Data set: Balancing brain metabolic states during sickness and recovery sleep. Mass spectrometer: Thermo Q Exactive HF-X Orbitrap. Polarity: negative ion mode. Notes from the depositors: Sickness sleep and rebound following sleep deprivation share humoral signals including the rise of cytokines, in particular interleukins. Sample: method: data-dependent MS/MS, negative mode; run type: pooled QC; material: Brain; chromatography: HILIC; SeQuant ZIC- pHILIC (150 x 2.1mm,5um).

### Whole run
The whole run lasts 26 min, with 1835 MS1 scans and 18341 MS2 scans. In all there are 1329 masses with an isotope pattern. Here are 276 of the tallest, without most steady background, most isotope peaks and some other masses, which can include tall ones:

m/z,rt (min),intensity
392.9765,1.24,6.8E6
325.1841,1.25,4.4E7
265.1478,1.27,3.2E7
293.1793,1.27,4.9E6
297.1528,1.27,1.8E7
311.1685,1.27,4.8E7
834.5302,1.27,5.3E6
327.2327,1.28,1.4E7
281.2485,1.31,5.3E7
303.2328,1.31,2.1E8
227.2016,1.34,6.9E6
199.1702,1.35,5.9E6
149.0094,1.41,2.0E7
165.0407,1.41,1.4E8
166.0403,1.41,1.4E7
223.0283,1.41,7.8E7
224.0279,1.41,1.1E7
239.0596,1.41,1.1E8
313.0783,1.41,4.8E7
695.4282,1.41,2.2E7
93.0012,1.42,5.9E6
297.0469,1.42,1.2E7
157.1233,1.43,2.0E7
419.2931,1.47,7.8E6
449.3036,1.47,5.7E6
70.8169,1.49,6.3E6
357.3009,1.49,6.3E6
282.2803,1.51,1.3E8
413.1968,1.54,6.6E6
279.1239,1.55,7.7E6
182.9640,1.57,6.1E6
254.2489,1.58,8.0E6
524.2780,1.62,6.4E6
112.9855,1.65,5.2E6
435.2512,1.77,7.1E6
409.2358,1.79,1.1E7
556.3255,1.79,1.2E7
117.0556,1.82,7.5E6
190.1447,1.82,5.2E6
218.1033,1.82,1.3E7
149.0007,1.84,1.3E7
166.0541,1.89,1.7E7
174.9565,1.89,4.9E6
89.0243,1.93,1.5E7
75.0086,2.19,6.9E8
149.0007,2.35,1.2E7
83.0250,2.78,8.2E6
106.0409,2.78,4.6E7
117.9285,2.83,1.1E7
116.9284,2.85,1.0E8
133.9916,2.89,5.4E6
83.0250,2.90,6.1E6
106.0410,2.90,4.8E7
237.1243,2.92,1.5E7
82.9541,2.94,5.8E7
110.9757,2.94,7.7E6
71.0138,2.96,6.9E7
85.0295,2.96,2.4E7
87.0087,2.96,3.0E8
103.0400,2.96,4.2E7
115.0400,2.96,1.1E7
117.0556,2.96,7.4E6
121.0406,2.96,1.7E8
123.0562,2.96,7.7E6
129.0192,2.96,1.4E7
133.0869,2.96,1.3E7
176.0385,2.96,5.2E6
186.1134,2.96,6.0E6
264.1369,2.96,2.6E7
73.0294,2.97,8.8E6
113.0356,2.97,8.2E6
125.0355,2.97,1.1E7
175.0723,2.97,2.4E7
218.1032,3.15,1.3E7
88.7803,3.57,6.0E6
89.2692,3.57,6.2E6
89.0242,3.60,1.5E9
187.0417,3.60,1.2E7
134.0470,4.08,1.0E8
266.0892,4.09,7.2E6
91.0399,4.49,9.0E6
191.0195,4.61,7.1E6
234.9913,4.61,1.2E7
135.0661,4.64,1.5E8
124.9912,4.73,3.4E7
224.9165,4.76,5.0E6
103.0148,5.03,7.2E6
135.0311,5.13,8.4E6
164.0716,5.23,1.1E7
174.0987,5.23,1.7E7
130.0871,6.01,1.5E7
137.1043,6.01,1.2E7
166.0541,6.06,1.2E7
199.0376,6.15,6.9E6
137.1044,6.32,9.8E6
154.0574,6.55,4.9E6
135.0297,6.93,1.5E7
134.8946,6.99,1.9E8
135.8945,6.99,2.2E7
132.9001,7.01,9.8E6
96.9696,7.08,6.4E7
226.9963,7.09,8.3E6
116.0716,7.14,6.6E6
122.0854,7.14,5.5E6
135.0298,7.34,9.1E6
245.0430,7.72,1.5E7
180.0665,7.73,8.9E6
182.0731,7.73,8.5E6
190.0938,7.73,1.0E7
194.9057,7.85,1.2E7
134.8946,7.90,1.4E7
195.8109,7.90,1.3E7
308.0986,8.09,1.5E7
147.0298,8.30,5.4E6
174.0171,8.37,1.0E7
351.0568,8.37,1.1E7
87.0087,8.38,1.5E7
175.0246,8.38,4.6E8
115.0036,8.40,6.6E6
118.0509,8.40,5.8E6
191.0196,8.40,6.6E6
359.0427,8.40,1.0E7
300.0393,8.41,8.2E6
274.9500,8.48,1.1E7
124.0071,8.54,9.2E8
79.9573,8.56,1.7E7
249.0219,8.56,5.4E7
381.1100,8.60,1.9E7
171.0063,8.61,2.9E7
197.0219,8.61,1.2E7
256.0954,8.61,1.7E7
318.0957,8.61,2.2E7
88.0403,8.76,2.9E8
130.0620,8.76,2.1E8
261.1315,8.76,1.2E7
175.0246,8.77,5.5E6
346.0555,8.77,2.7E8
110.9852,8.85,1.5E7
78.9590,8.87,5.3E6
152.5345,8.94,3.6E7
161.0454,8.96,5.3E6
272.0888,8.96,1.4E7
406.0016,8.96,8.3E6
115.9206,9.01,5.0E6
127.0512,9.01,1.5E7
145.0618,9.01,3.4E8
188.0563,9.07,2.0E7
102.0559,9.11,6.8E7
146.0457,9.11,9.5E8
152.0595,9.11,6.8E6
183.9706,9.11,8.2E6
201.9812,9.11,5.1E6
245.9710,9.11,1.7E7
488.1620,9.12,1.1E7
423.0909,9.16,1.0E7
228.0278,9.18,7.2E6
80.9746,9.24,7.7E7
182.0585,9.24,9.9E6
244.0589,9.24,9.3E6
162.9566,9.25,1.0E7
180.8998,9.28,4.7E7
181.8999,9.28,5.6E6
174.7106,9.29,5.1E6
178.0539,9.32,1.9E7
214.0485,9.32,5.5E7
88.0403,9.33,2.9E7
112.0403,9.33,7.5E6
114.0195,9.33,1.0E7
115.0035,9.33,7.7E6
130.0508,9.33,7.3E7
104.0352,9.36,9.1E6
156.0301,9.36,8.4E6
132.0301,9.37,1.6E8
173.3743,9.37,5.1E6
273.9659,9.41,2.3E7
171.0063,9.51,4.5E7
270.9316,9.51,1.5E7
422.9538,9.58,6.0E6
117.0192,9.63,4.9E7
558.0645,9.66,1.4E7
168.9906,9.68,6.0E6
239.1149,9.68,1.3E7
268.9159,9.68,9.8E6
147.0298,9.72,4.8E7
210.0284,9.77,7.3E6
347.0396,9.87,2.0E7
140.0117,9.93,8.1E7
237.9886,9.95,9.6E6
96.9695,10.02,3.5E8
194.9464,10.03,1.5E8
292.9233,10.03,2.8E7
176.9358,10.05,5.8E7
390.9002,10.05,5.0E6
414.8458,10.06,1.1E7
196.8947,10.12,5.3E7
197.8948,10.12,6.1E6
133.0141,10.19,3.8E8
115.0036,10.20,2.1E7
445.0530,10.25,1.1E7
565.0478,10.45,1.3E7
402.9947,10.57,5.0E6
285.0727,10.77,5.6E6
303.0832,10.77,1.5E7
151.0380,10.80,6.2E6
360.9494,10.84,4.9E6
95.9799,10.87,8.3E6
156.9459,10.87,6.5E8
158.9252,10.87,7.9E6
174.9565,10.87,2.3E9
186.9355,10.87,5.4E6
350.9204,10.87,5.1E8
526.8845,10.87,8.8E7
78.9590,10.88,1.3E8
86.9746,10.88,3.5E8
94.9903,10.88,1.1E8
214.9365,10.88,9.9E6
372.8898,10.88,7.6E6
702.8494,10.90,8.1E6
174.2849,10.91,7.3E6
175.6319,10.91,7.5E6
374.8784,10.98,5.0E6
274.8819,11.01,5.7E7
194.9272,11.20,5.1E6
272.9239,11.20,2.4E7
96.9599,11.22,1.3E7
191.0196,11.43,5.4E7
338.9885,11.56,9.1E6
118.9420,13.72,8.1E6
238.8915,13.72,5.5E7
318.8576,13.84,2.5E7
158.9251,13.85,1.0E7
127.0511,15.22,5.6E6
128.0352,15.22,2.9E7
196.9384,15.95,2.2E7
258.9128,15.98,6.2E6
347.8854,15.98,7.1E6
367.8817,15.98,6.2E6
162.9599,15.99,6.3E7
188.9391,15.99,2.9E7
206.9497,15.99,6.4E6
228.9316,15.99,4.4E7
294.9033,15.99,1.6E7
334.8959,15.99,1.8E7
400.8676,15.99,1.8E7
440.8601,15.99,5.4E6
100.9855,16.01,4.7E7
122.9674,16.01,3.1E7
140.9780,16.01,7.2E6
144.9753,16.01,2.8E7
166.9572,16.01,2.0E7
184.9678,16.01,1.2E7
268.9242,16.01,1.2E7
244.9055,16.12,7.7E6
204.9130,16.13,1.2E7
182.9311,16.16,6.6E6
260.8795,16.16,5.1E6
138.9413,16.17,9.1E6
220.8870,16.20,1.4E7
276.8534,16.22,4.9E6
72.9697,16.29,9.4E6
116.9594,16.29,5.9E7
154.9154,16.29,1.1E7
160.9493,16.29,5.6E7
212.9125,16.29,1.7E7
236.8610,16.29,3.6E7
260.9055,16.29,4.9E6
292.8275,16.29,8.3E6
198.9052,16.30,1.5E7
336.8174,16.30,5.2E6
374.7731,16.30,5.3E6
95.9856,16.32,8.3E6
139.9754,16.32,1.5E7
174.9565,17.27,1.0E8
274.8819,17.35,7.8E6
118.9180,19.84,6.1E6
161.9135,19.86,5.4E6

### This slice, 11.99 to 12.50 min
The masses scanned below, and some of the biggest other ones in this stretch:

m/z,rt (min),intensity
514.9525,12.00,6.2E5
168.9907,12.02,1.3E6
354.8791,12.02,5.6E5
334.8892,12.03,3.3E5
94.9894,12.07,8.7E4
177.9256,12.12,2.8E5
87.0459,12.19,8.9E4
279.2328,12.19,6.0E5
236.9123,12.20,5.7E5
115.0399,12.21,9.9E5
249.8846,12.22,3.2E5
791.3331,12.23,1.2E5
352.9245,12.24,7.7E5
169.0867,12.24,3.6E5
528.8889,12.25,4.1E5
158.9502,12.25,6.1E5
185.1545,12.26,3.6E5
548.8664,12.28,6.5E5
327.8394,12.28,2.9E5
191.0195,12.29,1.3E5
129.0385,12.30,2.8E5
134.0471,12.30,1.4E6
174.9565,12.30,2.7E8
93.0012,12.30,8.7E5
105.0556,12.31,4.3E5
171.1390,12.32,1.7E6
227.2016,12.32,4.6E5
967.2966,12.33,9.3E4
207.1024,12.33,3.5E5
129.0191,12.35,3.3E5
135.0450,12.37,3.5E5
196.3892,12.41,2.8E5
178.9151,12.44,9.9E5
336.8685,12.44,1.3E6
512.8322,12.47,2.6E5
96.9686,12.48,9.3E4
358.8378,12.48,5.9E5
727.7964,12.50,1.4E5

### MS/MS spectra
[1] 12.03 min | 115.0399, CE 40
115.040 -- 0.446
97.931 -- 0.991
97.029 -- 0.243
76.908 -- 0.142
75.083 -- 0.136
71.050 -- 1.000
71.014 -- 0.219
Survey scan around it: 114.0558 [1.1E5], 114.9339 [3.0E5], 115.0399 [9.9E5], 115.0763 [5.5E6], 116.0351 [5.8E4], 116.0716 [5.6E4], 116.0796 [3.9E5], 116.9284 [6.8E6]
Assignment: Ion C5H7O3-, likely [M-H]- of C5H8O3; structure open. Confidence 0.95.
Peak assignments: m/z 71.014 C3H3O2- (C2H4O lost); m/z 71.050 C4H7O- (CO2 lost); m/z 97.029 C5H5O2- (H2O lost); m/z 115.040 C5H7O3- precursor
Structure candidates for C5H8O3 [M-H]-, most likely first: 0.15 5-oxopentanoate, O=CCCCC(=O)O; 0.07 4-hydroxypent-2-enoic acid, CC(O)C=CC(=O)O; 0.07 3-hydroxypent-3-enoic acid, CC=C(O)CC(=O)O; 0.71 other

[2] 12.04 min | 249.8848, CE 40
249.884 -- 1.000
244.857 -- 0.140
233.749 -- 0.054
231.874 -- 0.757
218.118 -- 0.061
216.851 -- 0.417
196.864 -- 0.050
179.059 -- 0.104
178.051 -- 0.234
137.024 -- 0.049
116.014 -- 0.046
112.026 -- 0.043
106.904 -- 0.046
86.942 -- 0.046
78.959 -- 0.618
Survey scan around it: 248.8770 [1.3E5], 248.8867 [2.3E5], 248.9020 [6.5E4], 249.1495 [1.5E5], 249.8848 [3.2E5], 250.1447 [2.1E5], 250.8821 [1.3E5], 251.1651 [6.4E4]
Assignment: Likely inorganic or metal-containing ion. Confidence 0.80.

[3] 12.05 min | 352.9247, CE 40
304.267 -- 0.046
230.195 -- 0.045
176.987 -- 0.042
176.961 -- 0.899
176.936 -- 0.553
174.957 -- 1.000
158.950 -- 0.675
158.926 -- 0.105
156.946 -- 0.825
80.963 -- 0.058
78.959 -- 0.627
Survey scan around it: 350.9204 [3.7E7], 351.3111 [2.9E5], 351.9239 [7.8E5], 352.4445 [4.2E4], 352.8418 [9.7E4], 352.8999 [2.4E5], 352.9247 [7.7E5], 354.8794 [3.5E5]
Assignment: Likely inorganic or metal-containing ion. Confidence 0.80.

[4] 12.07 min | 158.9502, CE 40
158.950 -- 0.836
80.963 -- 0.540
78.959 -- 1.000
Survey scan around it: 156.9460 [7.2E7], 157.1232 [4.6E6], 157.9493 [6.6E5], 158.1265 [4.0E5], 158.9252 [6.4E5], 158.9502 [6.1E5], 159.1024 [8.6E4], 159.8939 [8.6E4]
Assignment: Likely inorganic or metal-containing ion. Confidence 0.80. The spectrum may be mixed.

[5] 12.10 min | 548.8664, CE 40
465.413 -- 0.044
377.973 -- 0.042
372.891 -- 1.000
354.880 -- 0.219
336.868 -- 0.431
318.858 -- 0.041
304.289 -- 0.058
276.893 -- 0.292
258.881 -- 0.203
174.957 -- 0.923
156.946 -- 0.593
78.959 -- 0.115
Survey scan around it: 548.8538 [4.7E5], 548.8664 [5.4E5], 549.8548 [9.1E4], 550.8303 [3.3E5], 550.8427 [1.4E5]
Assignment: Likely inorganic or metal-containing ion. Confidence 0.80.

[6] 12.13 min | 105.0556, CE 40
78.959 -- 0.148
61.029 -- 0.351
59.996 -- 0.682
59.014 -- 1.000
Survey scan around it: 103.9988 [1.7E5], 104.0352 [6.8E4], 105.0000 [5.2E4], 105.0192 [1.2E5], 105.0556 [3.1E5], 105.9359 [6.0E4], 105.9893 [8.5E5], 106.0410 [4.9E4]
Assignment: Tentatively Diethylene glycol, OCCOCCO or a related isomer (C4H10O3, [M-H]-). Confidence 0.51.
Peak assignments: m/z 59.014 C2H3O2- (C2H6O lost); m/z 61.029 C2H5O2- (C2H4O lost)
Structure candidates for C4H10O3 [M-H]-, most likely first: 0.50 Diethylene glycol, OCCOCCO; 0.50 other

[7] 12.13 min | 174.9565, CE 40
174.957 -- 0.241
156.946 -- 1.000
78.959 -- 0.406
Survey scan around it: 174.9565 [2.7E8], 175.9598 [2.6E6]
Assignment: Likely Medronic acid, O=P(O)(O)CP(=O)(O)O (CH6O6P2, [M-H]-). Confidence 0.81. Likely class: Organic phosphonic acids and derivatives.
Peak assignments: m/z 78.959 O3P- metaphosphate; m/z 156.946 CH3O5P2- (H2O lost); m/z 174.957 CH5O6P2- precursor
Structure candidates for CH6O6P2 [M-H]-, most likely first: 0.81 Medronic acid, O=P(O)(O)CP(=O)(O)O; 0.19 other

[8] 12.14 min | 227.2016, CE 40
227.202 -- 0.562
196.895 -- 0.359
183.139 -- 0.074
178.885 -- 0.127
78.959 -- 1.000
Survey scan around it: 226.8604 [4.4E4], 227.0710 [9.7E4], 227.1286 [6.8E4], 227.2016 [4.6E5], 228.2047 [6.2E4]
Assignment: Ion formula probably C14H27O2-. Much of the strong signal is not assigned to this ion.

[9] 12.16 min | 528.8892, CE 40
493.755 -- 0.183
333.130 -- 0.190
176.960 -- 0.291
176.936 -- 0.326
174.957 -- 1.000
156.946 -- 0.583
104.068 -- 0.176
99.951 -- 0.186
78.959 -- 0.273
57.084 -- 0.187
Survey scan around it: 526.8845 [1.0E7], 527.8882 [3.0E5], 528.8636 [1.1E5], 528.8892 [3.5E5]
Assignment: Likely inorganic or metal-containing ion. Confidence 0.80.

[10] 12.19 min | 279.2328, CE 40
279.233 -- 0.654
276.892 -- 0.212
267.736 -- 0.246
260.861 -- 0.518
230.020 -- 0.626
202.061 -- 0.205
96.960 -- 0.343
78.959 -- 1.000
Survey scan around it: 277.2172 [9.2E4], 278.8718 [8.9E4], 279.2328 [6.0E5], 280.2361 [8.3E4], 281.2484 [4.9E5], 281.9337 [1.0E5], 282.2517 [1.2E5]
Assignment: Ion formula probably C18H31O2-.

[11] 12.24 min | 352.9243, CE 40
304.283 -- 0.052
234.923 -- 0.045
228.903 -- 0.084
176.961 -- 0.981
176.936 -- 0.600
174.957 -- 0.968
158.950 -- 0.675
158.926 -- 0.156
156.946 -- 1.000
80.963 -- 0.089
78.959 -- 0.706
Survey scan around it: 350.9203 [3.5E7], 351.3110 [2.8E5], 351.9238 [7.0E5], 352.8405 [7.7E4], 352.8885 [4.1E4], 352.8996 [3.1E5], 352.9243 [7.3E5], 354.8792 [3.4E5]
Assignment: Likely inorganic or metal-containing ion. Confidence 0.80.

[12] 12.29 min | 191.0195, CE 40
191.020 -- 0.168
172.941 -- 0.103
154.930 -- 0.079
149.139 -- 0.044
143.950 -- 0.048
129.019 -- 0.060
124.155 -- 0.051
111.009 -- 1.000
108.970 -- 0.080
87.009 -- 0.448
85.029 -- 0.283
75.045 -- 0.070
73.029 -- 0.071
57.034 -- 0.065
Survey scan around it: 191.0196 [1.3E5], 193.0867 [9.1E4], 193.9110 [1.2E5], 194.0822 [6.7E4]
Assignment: Level 2: Citric acid | C6H8O7 | [M-H]- | O=C(O)CC(O)(CC(=O)O)C(=O)O. Belongs to Organic acids and derivatives / Carboxylic acids and derivatives.
Peak assignments: m/z 57.034 C3H5O- (C3H2O6 lost); m/z 85.029 C4H5O2- (C2H2O5 lost); m/z 87.009 C3H3O3- (C3H4O4 lost); m/z 111.009 C5H3O3- (CH4O4 lost); m/z 129.019 C5H5O4- (CH2O3 lost); m/z 191.020 C6H7O7- precursor

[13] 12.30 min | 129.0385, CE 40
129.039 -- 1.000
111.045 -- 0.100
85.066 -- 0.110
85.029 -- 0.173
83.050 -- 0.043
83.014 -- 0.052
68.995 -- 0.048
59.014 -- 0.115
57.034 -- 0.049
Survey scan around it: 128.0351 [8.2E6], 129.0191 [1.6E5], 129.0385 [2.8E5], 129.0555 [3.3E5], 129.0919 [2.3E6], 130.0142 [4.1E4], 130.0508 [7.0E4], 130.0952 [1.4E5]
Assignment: Small ions: 83.050 C5H7O-, 57.034 C3H5O-. The spectrum may be mixed.

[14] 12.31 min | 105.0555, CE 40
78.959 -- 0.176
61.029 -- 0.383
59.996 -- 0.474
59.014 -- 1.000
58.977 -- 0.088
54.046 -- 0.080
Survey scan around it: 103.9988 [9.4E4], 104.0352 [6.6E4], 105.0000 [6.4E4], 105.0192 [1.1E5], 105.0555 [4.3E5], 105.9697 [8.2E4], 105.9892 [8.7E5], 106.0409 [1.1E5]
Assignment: Tentatively Diethylene glycol, OCCOCCO or a related isomer (C4H10O3, [M-H]-). Confidence 0.51. Likely class: Organooxygen compounds.
Peak assignments: m/z 59.014 C2H3O2- (C2H6O lost); m/z 61.029 C2H5O2- (C2H4O lost)
Structure candidates for C4H10O3 [M-H]-, most likely first: 0.49 Diethylene glycol, OCCOCCO; 0.51 other

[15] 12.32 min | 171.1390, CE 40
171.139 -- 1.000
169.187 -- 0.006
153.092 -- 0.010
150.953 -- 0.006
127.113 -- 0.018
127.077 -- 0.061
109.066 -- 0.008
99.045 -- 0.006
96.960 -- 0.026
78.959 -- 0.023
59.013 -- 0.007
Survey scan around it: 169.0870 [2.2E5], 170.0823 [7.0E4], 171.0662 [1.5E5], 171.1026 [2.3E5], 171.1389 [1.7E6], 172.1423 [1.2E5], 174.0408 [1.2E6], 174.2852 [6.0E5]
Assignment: Ion C10H19O2-, likely [M-H]- of C10H20O2; structure open. Confidence 0.97.
Peak assignments: m/z 59.013 C2H3O2- (C8H16 lost); m/z 99.045 C5H7O2- (C5H12 lost); m/z 109.066 C7H9O-; m/z 127.077 C7H11O2- (C3H8 lost); m/z 127.113 C8H15O- (C2H4O lost); m/z 171.139 C10H19O2- precursor

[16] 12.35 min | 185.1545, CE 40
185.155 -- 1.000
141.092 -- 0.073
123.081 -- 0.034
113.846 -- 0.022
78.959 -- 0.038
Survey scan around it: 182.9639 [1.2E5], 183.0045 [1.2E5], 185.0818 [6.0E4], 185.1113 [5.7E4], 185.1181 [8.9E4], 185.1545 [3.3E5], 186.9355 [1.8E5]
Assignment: Ion C11H21O2-, likely [M-H]- of C11H22O2; structure open. Confidence 0.77.
Peak assignments: m/z 123.081 C8H11O-; m/z 141.092 C8H13O2- (C3H8 lost); m/z 185.155 C11H21O2- precursor

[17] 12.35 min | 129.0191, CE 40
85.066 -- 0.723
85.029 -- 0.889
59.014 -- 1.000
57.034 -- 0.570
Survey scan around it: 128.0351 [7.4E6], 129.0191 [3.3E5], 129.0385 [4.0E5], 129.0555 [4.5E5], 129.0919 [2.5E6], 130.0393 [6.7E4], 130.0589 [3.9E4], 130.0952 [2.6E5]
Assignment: Ion formula C5H5O4-; adduct and structure open. Confidence 1.00.
Peak assignments: m/z 57.034 C3H5O- (C2O3 lost); m/z 59.014 C2H3O2- (C3H2O2 lost); m/z 85.029 C4H5O2- (CO2 lost)

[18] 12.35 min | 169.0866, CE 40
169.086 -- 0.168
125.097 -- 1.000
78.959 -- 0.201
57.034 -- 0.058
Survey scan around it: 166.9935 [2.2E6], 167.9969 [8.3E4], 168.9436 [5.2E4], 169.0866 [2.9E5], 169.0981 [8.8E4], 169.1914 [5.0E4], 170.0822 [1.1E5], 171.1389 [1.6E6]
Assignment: Ion C9H13O3-, likely [M-H]- of C9H14O3; structure open. Confidence 0.93.
Peak assignments: m/z 57.034 C3H5O- (C6H8O2 lost); m/z 125.097 C8H13O- (CO2 lost); m/z 169.086 C9H13O3- precursor

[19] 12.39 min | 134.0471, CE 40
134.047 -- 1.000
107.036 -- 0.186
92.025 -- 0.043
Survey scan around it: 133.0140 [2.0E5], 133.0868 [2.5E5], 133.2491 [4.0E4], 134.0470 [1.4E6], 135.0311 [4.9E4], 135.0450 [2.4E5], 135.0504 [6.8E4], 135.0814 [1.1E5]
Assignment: Ion formula C5H4N5-; adduct and structure open. Confidence 1.00.
Peak assignments: m/z 92.025 C4H2N3- (CH2N2 lost); m/z 107.036 C4H3N4- (HCN lost); m/z 134.047 C5H4N5- precursor

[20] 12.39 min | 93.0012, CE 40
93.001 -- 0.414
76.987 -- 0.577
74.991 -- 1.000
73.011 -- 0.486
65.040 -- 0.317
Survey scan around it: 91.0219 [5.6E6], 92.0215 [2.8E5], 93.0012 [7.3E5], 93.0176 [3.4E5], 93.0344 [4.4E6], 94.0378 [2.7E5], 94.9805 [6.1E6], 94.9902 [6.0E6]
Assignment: Ion formula probably C2H5O2S-. Another ion of the same compound would help confirm this. The spectrum may be mixed.

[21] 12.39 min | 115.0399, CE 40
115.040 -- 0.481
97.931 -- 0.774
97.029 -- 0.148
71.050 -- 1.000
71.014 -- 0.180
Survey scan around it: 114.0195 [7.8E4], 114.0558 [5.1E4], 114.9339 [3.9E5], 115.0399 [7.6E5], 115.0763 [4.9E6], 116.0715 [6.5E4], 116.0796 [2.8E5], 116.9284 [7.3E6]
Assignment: Ion C5H7O3-, likely [M-H]- of C5H8O3; structure open. Confidence 0.96.
Peak assignments: m/z 71.014 C3H3O2- (C2H4O lost); m/z 71.050 C4H7O- (CO2 lost); m/z 97.029 C5H5O2- (H2O lost); m/z 115.040 C5H7O3- precursor
Structure candidates for C5H8O3 [M-H]-, most likely first: 0.15 5-oxopentanoate, O=CCCCC(=O)O; 0.07 4-hydroxypent-2-enoic acid, CC(O)C=CC(=O)O; 0.07 3-hydroxypent-3-enoic acid, CC=C(O)CC(=O)O; 0.71 other

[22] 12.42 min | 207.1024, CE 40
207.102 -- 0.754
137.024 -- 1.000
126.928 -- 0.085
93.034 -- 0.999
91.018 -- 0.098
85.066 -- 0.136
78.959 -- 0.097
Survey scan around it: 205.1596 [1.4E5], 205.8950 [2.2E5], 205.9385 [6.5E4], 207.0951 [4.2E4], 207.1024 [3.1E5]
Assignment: Ion C12H15O3-, likely [M-H]- of C12H16O3; structure open. Confidence 1.00. Likely class: Benzene and substituted derivatives.
Peak assignments: m/z 85.066 C5H9O- (C7H6O2 lost); m/z 93.034 C6H5O- (C6H10O2 lost); m/z 137.024 C7H5O3- (C5H10 lost); m/z 207.102 C12H15O3- precursor
Structure candidates for C12H16O3 [M-H]-, most likely first: 0.32 Isoamyl salicylate, CC(C)CCOC(=O)c1ccccc1O; 0.21 Amyl salicylate, CCCCCOC(=O)c1ccccc1O; 0.04 2-methylbutyl 2-hydroxybenzoate, CCC(C)COC(=O)c1ccccc1O; 0.43 other

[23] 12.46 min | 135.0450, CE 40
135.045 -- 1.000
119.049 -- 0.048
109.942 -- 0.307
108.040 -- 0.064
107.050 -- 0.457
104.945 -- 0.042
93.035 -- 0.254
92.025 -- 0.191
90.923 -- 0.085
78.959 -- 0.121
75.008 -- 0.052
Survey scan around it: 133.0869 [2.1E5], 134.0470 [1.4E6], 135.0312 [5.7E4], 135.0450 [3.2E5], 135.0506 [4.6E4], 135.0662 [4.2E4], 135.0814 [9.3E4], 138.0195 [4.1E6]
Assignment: Ion C8H7O2-, likely [M-H]- of C8H8O2; structure open.

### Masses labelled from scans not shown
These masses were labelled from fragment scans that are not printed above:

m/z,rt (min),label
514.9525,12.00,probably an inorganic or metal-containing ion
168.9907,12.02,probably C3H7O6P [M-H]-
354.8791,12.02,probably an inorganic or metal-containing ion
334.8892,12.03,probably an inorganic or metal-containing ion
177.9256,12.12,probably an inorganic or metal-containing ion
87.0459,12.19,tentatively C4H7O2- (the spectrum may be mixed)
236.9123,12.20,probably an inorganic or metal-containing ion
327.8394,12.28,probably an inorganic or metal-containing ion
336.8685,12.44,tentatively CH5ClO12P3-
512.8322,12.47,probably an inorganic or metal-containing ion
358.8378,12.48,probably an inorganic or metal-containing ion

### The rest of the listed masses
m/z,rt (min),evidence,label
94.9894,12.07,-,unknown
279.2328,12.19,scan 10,tentatively C18H31O2-
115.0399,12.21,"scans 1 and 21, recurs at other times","probably C5H8O3 [M-H]- (perhaps background, or a peak's tail)"
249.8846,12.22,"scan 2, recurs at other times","probably an inorganic or metal-containing ion (perhaps background, or a peak's tail)"
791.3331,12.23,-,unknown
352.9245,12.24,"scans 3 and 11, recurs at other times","probably an inorganic or metal-containing ion (perhaps background, or a peak's tail)"
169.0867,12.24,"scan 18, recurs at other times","probably C9H14O3 [M-H]- (perhaps background, or a peak's tail)"
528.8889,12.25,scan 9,probably an inorganic or metal-containing ion
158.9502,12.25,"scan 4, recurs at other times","probably an inorganic or metal-containing ion (perhaps background, or a peak's tail)"
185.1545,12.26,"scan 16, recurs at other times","probably C11H22O2 [M-H]- (perhaps background, or a peak's tail)"
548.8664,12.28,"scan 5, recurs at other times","probably an inorganic or metal-containing ion (perhaps background, or a peak's tail)"
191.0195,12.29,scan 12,"putatively Citric acid, C6H8O7 [M-H]-"
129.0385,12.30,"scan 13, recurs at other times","unknown (perhaps background, or a peak's tail)"
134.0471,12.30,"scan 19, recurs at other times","C5H4N5- (perhaps background, or a peak's tail)"
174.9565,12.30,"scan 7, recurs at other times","likely Medronic acid, CH6O6P2 [M-H]- (perhaps background, or a peak's tail)"
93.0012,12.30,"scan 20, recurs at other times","tentatively C2H5O2S- (the spectrum may be mixed) (perhaps background, or a peak's tail)"
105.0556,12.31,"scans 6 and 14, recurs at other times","tentatively Diethylene glycol or an isomer, C4H10O3 [M-H]-, usually a lab contaminant (perhaps background, or a peak's tail)"
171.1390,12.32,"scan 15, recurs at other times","probably C10H20O2 [M-H]- (perhaps background, or a peak's tail)"
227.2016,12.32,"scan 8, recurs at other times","tentatively C14H27O2- (the spectrum may be mixed) (perhaps background, or a peak's tail)"
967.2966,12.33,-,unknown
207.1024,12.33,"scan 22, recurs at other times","probably C12H16O3 [M-H]- (perhaps background, or a peak's tail)"
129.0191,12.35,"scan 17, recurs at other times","C5H5O4- (perhaps background, or a peak's tail)"
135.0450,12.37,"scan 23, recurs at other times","probably C8H8O2 [M-H]- (perhaps background, or a peak's tail)"
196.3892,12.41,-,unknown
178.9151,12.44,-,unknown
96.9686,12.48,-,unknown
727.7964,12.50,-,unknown